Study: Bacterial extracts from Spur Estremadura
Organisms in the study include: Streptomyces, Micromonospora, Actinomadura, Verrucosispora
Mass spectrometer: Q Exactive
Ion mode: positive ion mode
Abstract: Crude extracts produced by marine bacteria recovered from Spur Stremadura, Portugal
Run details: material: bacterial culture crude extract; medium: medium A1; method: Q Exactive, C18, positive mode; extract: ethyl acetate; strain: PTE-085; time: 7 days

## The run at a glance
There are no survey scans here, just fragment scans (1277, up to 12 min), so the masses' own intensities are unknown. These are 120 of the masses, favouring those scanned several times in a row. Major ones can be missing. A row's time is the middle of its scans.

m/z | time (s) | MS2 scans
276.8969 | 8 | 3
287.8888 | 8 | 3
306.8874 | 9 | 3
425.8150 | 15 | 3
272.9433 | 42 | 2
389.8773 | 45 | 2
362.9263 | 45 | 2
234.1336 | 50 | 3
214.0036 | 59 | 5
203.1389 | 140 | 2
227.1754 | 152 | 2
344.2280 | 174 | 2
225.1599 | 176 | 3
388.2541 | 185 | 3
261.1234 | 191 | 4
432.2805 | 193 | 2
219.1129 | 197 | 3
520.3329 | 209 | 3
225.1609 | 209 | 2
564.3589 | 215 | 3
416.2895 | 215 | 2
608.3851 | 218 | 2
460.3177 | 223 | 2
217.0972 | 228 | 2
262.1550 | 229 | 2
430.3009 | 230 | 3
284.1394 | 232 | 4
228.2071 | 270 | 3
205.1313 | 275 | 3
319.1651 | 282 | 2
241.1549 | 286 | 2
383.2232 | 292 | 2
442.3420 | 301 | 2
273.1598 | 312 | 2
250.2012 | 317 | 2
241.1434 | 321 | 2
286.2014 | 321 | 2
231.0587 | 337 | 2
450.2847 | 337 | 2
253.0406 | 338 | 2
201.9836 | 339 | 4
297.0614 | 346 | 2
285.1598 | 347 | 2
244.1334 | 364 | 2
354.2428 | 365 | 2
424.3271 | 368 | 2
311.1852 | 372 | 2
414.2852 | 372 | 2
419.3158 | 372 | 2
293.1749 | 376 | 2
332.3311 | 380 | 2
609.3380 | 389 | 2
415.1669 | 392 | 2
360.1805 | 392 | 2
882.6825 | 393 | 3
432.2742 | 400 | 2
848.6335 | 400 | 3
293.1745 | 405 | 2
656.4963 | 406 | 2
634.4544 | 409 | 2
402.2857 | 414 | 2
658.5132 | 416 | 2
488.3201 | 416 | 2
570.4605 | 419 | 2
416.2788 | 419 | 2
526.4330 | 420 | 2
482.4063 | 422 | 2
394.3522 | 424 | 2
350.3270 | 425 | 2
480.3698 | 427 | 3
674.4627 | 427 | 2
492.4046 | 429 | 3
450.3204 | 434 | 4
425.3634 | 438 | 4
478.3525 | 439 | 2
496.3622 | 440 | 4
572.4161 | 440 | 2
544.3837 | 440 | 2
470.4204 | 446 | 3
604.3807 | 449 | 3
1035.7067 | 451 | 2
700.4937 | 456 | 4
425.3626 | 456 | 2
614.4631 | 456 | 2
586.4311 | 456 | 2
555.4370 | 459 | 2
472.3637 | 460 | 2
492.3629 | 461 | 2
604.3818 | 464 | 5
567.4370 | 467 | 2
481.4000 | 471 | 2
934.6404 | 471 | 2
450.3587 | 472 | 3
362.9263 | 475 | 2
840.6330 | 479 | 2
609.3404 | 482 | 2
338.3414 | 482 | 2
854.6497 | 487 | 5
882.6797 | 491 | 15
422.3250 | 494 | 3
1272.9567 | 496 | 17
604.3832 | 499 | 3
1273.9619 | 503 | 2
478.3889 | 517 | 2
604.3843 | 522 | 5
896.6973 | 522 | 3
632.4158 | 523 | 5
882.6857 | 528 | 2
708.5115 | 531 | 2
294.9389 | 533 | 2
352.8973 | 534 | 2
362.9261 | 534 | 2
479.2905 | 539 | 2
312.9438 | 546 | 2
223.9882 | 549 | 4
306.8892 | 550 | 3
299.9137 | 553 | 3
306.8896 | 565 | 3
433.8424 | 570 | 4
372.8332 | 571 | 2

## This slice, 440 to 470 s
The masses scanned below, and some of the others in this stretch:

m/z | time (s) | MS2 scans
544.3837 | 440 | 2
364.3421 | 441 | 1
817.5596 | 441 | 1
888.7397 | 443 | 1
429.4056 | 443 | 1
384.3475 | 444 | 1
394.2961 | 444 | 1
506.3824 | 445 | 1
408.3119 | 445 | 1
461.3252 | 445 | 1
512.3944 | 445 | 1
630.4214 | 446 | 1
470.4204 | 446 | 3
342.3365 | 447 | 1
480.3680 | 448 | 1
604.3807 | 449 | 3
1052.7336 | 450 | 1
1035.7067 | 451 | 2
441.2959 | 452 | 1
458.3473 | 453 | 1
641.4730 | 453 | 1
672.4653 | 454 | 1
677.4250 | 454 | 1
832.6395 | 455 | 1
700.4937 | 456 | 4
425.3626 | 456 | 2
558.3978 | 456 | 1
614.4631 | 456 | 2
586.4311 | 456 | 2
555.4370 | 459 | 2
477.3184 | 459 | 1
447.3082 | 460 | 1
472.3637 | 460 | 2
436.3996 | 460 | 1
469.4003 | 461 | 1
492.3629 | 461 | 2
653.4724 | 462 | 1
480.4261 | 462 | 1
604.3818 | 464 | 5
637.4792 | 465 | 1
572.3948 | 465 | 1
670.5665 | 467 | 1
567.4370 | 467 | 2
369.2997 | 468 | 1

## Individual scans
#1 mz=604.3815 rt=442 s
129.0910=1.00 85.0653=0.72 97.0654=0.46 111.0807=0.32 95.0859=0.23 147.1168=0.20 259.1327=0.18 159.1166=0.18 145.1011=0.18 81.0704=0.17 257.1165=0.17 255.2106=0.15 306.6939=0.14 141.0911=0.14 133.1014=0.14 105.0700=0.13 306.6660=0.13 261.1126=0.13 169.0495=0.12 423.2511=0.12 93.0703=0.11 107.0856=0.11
[M+NH4]+ of C34H50O8; best candidate, uncertain: Tetronomycin, C=C1OC(=O)C(C(=O)C(C)C2C(C)CCCC2C=C(CO)C2OC(C=CCC3CCC(C(C)OC)O3)CCC2C)=C1O.
Fragment ions:
- m/z 81.0704 C6H9+
- m/z 85.0653 C5H9O+
- m/z 93.0703 C7H9+
- m/z 95.0859 C7H11+
- m/z 97.0654 C6H9O+
- m/z 105.0700 C8H9+
- m/z 107.0856 C8H11+
- m/z 111.0807 C7H11O+
- m/z 129.0910 C7H13O2+
- m/z 133.1014 C10H13+
- m/z 141.0911 C8H13O2+
- m/z 145.1011 C11H13+
- m/z 147.1168 C11H15+
- m/z 159.1166 C12H15+
- m/z 169.0495 C8H9O4+
- m/z 255.2106 C19H27+
- m/z 257.1165 C16H17O3+
- m/z 259.1327 C16H19O3+
- m/z 261.1126 C15H17O4+
Candidates for C34H50O8 [M+NH4]+, with the chance of each:
- Tetronomycin, C=C1OC(=O)C(C(=O)C(C)C2C(C)CCCC2C=C(CO)C2OC(C=CCC3CCC(C(C)OC)O3)CCC2C)=C1O, p=0.63
- something else, p=0.37

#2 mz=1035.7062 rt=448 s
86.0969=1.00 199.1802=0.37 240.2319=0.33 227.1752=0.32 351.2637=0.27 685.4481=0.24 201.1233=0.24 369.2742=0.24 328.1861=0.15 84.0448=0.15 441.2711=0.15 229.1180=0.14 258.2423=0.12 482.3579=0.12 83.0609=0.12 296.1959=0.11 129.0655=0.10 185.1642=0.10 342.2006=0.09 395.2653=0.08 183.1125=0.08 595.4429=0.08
[M+H]+ of C53H94N8O12; a weak lead is Halobacillin, CCCCCCCCCCCCC1CC(=O)NC(CCC(N)=O)C(=O)NC(CC(C)C)C(=O)NC(CC(C)C)C(=O)NC(C(C)C)C(=O)NC(CC(=O)O)C(=O)NC(CC(C)C)C(=O)NC(C(C)CC)C(=O)O1 or something close to it. Class: Peptidomimetics.
Fragment ions:
- m/z 83.0609 C4H7N2+
- m/z 84.0448 C4H6NO+
- m/z 86.0969 C5H12N+
- m/z 129.0655 C5H9N2O2+
- m/z 183.1125 C9H15N2O2+
- m/z 185.1642 C10H21N2O+
- m/z 199.1802 C11H23N2O+
- m/z 201.1233 C9H17N2O3+
- m/z 227.1752 C12H23N2O2+
- m/z 240.2319 C15H30NO+
- m/z 258.2423 C15H32NO2+
- m/z 296.1959 C15H26N3O3+

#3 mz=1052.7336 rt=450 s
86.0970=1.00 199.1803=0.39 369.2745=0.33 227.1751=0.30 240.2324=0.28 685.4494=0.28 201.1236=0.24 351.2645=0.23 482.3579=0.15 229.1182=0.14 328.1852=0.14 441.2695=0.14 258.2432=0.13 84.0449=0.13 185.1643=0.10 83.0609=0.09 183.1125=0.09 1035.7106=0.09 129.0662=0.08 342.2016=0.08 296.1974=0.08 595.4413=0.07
Appears at about the same time as scan 2, and together they fit one molecule, C53H94N8O12, as [M+H]+ there and [M+NH4]+ here. [M+NH4]+ of C53H94N8O12; a weak lead is Halobacillin, CCCCCCCCCCCCC1CC(=O)NC(CCC(N)=O)C(=O)NC(CC(C)C)C(=O)NC(CC(C)C)C(=O)NC(C(C)C)C(=O)NC(CC(=O)O)C(=O)NC(CC(C)C)C(=O)NC(C(C)CC)C(=O)O1 or something close to it. Class: Peptidomimetics.
Fragment ions:
- m/z 83.0609 C4H7N2+
- m/z 84.0449 C4H6NO+
- m/z 86.0970 C5H12N+
- m/z 129.0662 C5H9N2O2+
- m/z 183.1125 C9H15N2O2+
- m/z 185.1643 C10H21N2O+
- m/z 199.1803 C11H23N2O+
- m/z 201.1236 C9H17N2O3+
- m/z 227.1751 C12H23N2O2+
- m/z 240.2324 C15H30NO+
- m/z 258.2432 C15H32NO2+
- m/z 296.1974 C15H26N3O3+
- m/z 351.2645 C20H35N2O3+
- m/z 1035.7106 C53H95N8O12+

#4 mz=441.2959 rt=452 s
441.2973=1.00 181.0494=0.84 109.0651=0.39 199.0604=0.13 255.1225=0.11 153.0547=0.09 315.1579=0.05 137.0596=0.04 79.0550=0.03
Ion formula probably C26H42NaO4+. This scan alone may not settle the call.
Fragment ions:
- m/z 109.0651 C7H9O+
- m/z 137.0596 C8H9O2+
- m/z 153.0547 C8H9O3+
- m/z 181.0494 C9H9O4+
- m/z 315.1579 C17H24NaO4+
- m/z 441.2973 precursor
Candidates for C26H42O4 [M+Na]+, with the chance of each:
- Diisononyl phthalate, CC(C)CCCCCCOC(=O)c1ccccc1C(=O)OCCCCCCC(C)C, p=0.28
- something else, p=0.72

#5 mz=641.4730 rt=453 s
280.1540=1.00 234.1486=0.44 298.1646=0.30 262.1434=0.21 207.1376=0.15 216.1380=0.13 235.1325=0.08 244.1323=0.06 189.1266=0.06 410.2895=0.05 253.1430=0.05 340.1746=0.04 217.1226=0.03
Ion formula probably C35H65N2O8+.
Fragment ions:
- m/z 189.1266 C13H17O+
- m/z 207.1376 C13H19O2+
- m/z 216.1380 C14H18NO+
- m/z 234.1486 C14H20NO2+
- m/z 235.1325 C14H19O3+
- m/z 244.1323 C15H18NO2+
- m/z 253.1430 C14H21O4+
- m/z 262.1434 C15H20NO3+
- m/z 280.1540 C15H22NO4+
- m/z 298.1646 C15H24NO5+
- m/z 410.2895 C23H40NO5+

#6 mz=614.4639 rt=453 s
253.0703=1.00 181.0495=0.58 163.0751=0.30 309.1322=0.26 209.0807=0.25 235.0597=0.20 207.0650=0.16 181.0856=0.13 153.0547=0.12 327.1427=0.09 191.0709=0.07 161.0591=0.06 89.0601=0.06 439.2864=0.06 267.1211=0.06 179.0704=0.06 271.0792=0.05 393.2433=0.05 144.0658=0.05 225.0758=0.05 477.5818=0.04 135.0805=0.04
Ion formula probably C34H64NO8+.
Fragment ions:
- m/z 135.0805 C9H11O+
- m/z 153.0547 C8H9O3+
- m/z 161.0591 C10H9O2+
- m/z 163.0751 C10H11O2+
- m/z 179.0704 C10H11O3+
- m/z 181.0495 C9H9O4+
- m/z 181.0856 C10H13O3+
- m/z 191.0709 C11H11O3+
- m/z 207.0650 C11H11O4+
- m/z 209.0807 C11H13O4+
- m/z 225.0758 C11H13O5+
- m/z 235.0597 C12H11O5+
- m/z 253.0703 C12H13O6+
- m/z 267.1211 C14H19O5+
- m/z 271.0792 C12H15O7+
- m/z 309.1322 C16H21O6+
- m/z 327.1427 C16H23O7+
Candidates for C34H60O8 [M+NH4]+, with the chance of each:
- CCCCC(CC)COC(=O)C1CC(C(=O)OCC(CC)CCCC)C(C(=O)OCC(CC)CCCC)CC1C(=O)O, p=0.07
- 4,5-bis(dodecoxycarbonyl)cyclohexane-1,2-dicarboxylic acid, CCCCCCCCCCCCOC(=O)C1CC(C(=O)O)C(C(=O)O)CC1C(=O)OCCCCCCCCCCCC, p=0.04
- CC(C)CCCOC(=O)C1CC(C(=O)OCCCC(C)C)C(C(=O)OCCCC(C)C)CC1C(=O)OCCCC(C)C, p=0.03
- CC(C)CCCCCCCCCOC(=O)C1CC(C(=O)O)C(C(=O)O)CC1C(=O)OCCCCCCCCCC(C)C, p=0.03
- something else, p=0.83

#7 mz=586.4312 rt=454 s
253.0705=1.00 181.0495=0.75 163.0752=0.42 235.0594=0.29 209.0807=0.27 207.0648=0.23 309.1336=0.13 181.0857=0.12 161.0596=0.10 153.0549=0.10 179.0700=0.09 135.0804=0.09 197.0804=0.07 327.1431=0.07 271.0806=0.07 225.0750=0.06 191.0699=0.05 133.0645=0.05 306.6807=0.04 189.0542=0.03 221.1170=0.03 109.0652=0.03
Ion C32H60NO8+, likely [M+NH4]+ of C32H56O8; structure open.
Fragment ions:
- m/z 133.0645 C9H9O+
- m/z 135.0804 C9H11O+
- m/z 153.0549 C8H9O3+
- m/z 161.0596 C10H9O2+
- m/z 163.0752 C10H11O2+
- m/z 179.0700 C10H11O3+
- m/z 181.0495 C9H9O4+
- m/z 181.0857 C10H13O3+
- m/z 191.0699 C11H11O3+
- m/z 197.0804 C10H13O4+
- m/z 207.0648 C11H11O4+
- m/z 209.0807 C11H13O4+
- m/z 225.0750 C11H13O5+
- m/z 235.0594 C12H11O5+
- m/z 253.0705 C12H13O6+
- m/z 271.0806 C12H15O7+
- m/z 309.1336 C16H21O6+

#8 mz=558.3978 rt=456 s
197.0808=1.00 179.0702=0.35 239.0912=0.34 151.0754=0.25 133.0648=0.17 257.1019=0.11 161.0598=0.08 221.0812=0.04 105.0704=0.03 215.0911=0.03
Ion C30H56NO8+, likely [M+NH4]+ of C30H52O8; structure open.
Fragment ions:
- m/z 133.0648 C9H9O+
- m/z 151.0754 C9H11O2+
- m/z 161.0598 C10H9O2+
- m/z 179.0702 C10H11O3+
- m/z 197.0808 C10H13O4+
- m/z 221.0812 C12H13O4+
- m/z 239.0912 C12H15O5+
- m/z 257.1019 C12H17O6+

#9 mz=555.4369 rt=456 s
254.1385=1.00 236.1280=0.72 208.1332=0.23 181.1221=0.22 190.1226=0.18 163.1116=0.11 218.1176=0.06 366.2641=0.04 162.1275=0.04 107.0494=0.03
Ion formula probably C31H59N2O6+.
Fragment ions:
- m/z 163.1116 C11H15O+
- m/z 181.1221 C11H17O2+
- m/z 190.1226 C12H16NO+
- m/z 208.1332 C12H18NO2+
- m/z 218.1176 C13H16NO2+
- m/z 236.1280 C13H18NO3+
- m/z 254.1385 C13H20NO4+
- m/z 366.2641 C21H36NO4+

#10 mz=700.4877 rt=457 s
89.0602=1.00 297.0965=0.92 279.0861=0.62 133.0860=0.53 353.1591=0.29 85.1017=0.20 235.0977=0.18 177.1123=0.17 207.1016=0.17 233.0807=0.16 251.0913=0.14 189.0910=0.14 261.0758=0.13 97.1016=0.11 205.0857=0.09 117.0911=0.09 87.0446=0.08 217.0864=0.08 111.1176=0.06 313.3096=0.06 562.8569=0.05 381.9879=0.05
Tentative formulas, best first: C38H71NO8P+, score 0.20; C36H72NNaO8P+, score 0.12. Low-mass fragments fit 111.1176 C8H15+, 97.1016 C7H13+, 89.0602 C4H9O2+, 87.0446 C4H7O2+, 85.1017 C6H13+.

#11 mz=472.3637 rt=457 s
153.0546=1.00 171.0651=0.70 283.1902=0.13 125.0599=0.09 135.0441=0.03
Ion formula probably C26H50NO6+.
Fragment ions:
- m/z 125.0599 C7H9O2+
- m/z 153.0546 C8H9O3+
- m/z 171.0651 C8H11O4+
- m/z 283.1902 C16H27O4+

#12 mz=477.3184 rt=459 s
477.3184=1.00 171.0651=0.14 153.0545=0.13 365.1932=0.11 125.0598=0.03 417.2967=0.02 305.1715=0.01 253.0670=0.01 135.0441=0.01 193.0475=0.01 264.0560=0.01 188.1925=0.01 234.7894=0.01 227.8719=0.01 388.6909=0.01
Ion C26H46NaO6+, likely [M+Na]+ of C26H46O6; structure open.
Fragment ions:
- m/z 125.0598 C7H9O2+
- m/z 135.0441 C8H7O2+
- m/z 153.0545 C8H9O3+
- m/z 171.0651 C8H11O4+
- m/z 193.0475 C8H10NaO4+
- m/z 253.0670 C10H14NaO6+
- m/z 305.1715 C16H26NaO4+
- m/z 365.1932 C18H30NaO6+
- m/z 417.2967 C24H42NaO4+
- m/z 477.3184 precursor
Candidates for C26H46O6 [M+Na]+, with the chance of each:
- CCCCC(CC)COC(=O)C1CCC(OC(C)=O)CC1C(=O)OCC(CC)CCCC (in silico), p=0.06
- CCCCC(CC)COC(=O)C1CC(OC(C)=O)CC(C(=O)OCC(CC)CCCC)C1 (in silico), p=0.04
- something else, p=0.90

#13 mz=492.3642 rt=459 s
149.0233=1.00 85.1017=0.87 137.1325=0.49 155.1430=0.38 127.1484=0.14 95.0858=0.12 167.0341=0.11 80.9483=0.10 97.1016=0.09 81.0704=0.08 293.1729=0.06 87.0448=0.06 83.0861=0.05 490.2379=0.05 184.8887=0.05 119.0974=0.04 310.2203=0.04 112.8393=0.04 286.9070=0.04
Low-mass fragments fit 137.1325 C10H17+, 127.1484 C9H19+, 97.1016 C7H13+, 95.0858 C7H11+, 87.0448 C4H7O2+, 85.1017 C6H13+, 83.0861 C6H11+, 81.0704 C6H9+.

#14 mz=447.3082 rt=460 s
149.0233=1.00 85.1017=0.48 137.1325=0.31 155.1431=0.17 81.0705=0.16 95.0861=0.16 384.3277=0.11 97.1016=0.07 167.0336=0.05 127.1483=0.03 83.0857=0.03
Ion C27H43O5+, likely [M+H]+ of C27H42O5; structure open.
Fragment ions:
- m/z 81.0705 C6H9+
- m/z 85.1017 C6H13+
- m/z 95.0861 C7H11+
- m/z 97.1016 C7H13+
- m/z 137.1325 C10H17+
- m/z 149.0233 C8H5O3+
- m/z 155.1431 C10H19O+
- m/z 167.0336 C8H7O4+

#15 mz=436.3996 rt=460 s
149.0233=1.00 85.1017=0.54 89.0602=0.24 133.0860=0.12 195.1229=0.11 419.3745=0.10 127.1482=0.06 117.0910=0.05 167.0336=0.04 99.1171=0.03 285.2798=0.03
Composition C24H54NO5+; not identified further. Class: Organooxygen compounds. This scan alone may not settle the call.
Fragment ions:
- m/z 85.1017 C6H13+
- m/z 117.0910 C6H13O2+
- m/z 127.1482 C9H19+
- m/z 195.1229 C8H19O5+
- m/z 419.3745 C24H51O5+

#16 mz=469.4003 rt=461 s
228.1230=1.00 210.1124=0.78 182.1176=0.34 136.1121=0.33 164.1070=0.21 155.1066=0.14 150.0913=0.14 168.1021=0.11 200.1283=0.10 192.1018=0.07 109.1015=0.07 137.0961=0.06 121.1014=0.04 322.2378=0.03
Tentative formulas, best first: C27H53N2O4+, score 0.58. Top candidate: [M+H]+ of C27H52N2O4. Assuming C27H53N2O4+: assigned product ions: 228.1230 C11H18NO4+, 210.1124 C11H16NO3+, 200.1283 C10H18NO3+, 192.1018 C11H14NO2+, 182.1176 C10H16NO2+, 168.1021 C9H14NO2+, 164.1070 C10H14NO+, 155.1066 C9H15O2+, 150.0913 C9H12NO+, 137.0961 C9H13O+, 136.1121 C9H14N+, 121.1014 C9H13+, 109.1015 C8H13+.

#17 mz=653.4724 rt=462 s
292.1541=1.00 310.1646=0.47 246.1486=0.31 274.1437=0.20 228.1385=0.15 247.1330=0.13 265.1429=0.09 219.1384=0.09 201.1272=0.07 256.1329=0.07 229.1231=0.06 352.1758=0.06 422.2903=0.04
Ion formula probably C36H65N2O8+.
Fragment ions:
- m/z 201.1272 C14H17O+
- m/z 219.1384 C14H19O2+
- m/z 228.1385 C15H18NO+
- m/z 229.1231 C15H17O2+
- m/z 246.1486 C15H20NO2+
- m/z 247.1330 C15H19O3+
- m/z 256.1329 C16H18NO2+
- m/z 265.1429 C15H21O4+
- m/z 274.1437 C16H20NO3+
- m/z 292.1541 C16H22NO4+
- m/z 310.1646 C16H24NO5+
- m/z 352.1758 C18H26NO6+

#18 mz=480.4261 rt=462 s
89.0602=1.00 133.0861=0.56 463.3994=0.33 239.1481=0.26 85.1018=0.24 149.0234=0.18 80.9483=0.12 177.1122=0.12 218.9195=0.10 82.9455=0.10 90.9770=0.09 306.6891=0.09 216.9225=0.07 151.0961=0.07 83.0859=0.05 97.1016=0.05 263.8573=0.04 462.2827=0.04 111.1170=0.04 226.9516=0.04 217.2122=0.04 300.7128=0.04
[M+NH4]+ of C26H54O6; a weak lead is 2-[2-[2-[2-(2-hexadecoxyethoxy)ethoxy]ethoxy]ethoxy]ethanol, CCCCCCCCCCCCCCCCOCCOCCOCCOCCOCCO or something close to it. Class: Organooxygen compounds.
Fragment ions:
- m/z 83.0859 C6H11+
- m/z 85.1018 C6H13+
- m/z 97.1016 C7H13+
- m/z 111.1170 C8H15+
- m/z 151.0961 C6H15O4+
- m/z 239.1481 C10H23O6+
- m/z 463.3994 C26H55O6+

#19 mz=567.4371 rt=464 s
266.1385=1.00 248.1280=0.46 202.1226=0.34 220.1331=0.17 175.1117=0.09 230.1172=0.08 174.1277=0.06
Ion formula probably C32H59N2O6+.
Fragment ions:
- m/z 174.1277 C12H16N+
- m/z 175.1117 C12H15O+
- m/z 202.1226 C13H16NO+
- m/z 220.1331 C13H18NO2+
- m/z 230.1172 C14H16NO2+
- m/z 248.1280 C14H18NO3+
- m/z 266.1385 C14H20NO4+

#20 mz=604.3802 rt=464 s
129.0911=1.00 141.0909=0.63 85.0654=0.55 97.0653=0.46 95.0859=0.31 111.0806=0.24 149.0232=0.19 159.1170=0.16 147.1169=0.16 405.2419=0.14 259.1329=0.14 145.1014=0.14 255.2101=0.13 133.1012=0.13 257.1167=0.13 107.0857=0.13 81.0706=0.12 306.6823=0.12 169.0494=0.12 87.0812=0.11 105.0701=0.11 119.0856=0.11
[M+NH4]+ of C34H50O8; best candidate, uncertain: Tetronomycin, C=C1OC(=O)C(C(=O)C(C)C2C(C)CCCC2C=C(CO)C2OC(C=CCC3CCC(C(C)OC)O3)CCC2C)=C1O.
Fragment ions:
- m/z 81.0706 C6H9+
- m/z 85.0654 C5H9O+
- m/z 87.0812 C5H11O+
- m/z 95.0859 C7H11+
- m/z 97.0653 C6H9O+
- m/z 105.0701 C8H9+
- m/z 107.0857 C8H11+
- m/z 111.0806 C7H11O+
- m/z 119.0856 C9H11+
- m/z 129.0911 C7H13O2+
- m/z 133.1012 C10H13+
- m/z 141.0909 C8H13O2+
- m/z 145.1014 C11H13+
- m/z 147.1169 C11H15+
- m/z 149.0232 C8H5O3+
- m/z 159.1170 C12H15+
- m/z 169.0494 C8H9O4+
- m/z 255.2101 C19H27+
- m/z 257.1167 C16H17O3+
- m/z 259.1329 C16H19O3+
Candidates for C34H50O8 [M+NH4]+, with the chance of each:
- Tetronomycin, C=C1OC(=O)C(C(=O)C(C)C2C(C)CCCC2C=C(CO)C2OC(C=CCC3CCC(C(C)OC)O3)CCC2C)=C1O, p=0.62
- something else, p=0.38

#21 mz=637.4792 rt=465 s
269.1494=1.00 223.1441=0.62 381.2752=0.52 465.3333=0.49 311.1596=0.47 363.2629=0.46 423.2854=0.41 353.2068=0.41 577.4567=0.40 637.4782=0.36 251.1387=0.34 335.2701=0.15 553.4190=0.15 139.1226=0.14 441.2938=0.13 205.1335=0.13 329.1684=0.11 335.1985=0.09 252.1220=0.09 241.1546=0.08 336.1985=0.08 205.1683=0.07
Tentative formulas, best first: C36H65N2O7+, score 0.19. Mass differences fit C2H4O2 to 577.4567. Low-mass fragments fit 139.1226 C8H15N2+.

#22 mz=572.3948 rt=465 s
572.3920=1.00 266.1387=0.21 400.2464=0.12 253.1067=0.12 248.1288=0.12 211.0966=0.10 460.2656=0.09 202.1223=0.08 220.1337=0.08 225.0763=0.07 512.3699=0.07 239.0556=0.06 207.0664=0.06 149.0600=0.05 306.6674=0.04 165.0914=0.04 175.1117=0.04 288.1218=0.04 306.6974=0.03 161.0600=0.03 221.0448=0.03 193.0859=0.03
Tentative formulas, best first: C34H54NO6+, score 0.58. Assuming C34H54NO6+: peaks explained: 512.3699 C32H50NO4+, 400.2464 C24H34NO4+, 288.1218 C16H18NO4+, 266.1387 C14H20NO4+, 253.1067 C13H17O5+, 248.1288 C14H18NO3+, 239.0556 C11H11O6+, 225.0763 C11H13O5+, 221.0448 C11H9O5+, 220.1337 C13H18NO2+, 211.0966 C11H15O4+, 207.0664 C11H11O4+, 202.1223 C13H16NO+, 193.0859 C11H13O3+, 175.1117 C12H15O+, 165.0914 C10H13O2+, 161.0600 C10H9O2+, 149.0600 C9H9O2+.

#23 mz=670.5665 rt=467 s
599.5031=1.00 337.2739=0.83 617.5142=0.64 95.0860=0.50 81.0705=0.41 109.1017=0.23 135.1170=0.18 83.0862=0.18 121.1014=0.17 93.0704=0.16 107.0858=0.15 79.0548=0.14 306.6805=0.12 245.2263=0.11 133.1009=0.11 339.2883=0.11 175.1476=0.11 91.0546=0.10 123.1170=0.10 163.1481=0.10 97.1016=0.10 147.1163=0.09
Ion C39H76NO7+, likely [M+NH4]+ of C39H72O7; structure open.
Fragment ions:
- m/z 79.0548 C6H7+
- m/z 81.0705 C6H9+
- m/z 83.0862 C6H11+
- m/z 91.0546 C7H7+
- m/z 93.0704 C7H9+
- m/z 95.0860 C7H11+
- m/z 97.1016 C7H13+
- m/z 107.0858 C8H11+
- m/z 109.1017 C8H13+
- m/z 121.1014 C9H13+
- m/z 123.1170 C9H15+
- m/z 133.1009 C10H13+
- m/z 135.1170 C10H15+
- m/z 147.1163 C11H15+
- m/z 163.1481 C12H19+
- m/z 175.1476 C13H19+
- m/z 245.2263 C18H29+
- m/z 337.2739 C21H37O3+
- m/z 339.2883 C21H39O3+
- m/z 599.5031 C39H67O4+
- m/z 617.5142 C39H69O5+

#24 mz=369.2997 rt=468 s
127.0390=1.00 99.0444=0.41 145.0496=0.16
Ion C22H41O4+, likely [M+H]+ of C22H40O4; structure open.
Fragment ions:
- m/z 99.0444 C5H7O2+
- m/z 127.0390 C6H7O3+
- m/z 145.0496 C6H9O4+

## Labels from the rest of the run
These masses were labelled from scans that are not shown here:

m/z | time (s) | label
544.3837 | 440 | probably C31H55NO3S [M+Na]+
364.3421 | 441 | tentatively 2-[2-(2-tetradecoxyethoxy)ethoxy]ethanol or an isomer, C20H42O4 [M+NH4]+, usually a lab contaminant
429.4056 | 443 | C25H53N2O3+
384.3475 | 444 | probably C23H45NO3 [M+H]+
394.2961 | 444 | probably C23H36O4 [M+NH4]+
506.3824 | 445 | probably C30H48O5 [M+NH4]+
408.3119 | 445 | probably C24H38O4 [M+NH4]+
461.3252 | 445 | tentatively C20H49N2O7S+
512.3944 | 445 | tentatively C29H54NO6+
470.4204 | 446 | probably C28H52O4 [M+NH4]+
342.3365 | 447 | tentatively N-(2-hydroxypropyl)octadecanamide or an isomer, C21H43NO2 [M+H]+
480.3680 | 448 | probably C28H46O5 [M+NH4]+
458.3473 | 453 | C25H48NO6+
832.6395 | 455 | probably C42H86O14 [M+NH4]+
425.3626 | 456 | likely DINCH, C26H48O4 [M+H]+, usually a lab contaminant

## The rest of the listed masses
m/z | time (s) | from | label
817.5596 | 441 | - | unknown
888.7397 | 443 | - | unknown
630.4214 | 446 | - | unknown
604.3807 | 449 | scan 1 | tentatively Tetronomycin, C34H50O8 [M+NH4]+
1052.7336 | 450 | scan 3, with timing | probably [M+NH4]+ of the molecule that gives 1035.7067 (tentatively Halobacillin or an isomer)
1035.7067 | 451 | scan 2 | tentatively Halobacillin or an isomer, C53H94N8O12 [M+H]+
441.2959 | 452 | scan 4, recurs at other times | tentatively C26H42NaO4+ (perhaps background, or a peak's tail)
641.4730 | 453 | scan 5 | tentatively C35H65N2O8+
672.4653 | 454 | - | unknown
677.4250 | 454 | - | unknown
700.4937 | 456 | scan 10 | unknown
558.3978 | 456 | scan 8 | probably C30H52O8 [M+NH4]+
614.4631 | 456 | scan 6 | tentatively C34H64NO8+
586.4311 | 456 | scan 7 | probably C32H56O8 [M+NH4]+
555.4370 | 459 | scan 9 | tentatively C31H59N2O6+
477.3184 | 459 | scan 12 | probably C26H46O6 [M+Na]+
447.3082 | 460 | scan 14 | probably C27H42O5 [M+H]+
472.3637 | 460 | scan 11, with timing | probably [M+NH4]+ of the molecule that gives 477.3184 (C26H46O6)
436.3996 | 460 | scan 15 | probably C24H54NO5+
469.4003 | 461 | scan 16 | unknown
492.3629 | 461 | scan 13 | unknown
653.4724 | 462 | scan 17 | tentatively C36H65N2O8+
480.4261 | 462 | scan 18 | tentatively 2-[2-[2-[2-(2-hexadecoxyethoxy)ethoxy]ethoxy]ethoxy]ethanol or an isomer, C26H54O6 [M+NH4]+, usually a lab contaminant
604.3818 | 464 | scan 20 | tentatively Tetronomycin, C34H50O8 [M+NH4]+
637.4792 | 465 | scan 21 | unknown
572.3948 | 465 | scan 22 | unknown
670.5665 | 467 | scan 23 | probably C39H72O7 [M+NH4]+
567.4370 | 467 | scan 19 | tentatively C32H59N2O6+
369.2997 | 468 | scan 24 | probably C22H40O4 [M+H]+

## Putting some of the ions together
- At 451 s, 2 masses probably come from one molecule, tentatively Halobacillin or an isomer (C53H94N8O12): 1035.7067 [M+H]+ and 1052.7336 [M+NH4]+.
- At 459 s, 2 masses probably come from one molecule, C26H46O6: 477.3184 [M+Na]+ and 472.3637 [M+NH4]+.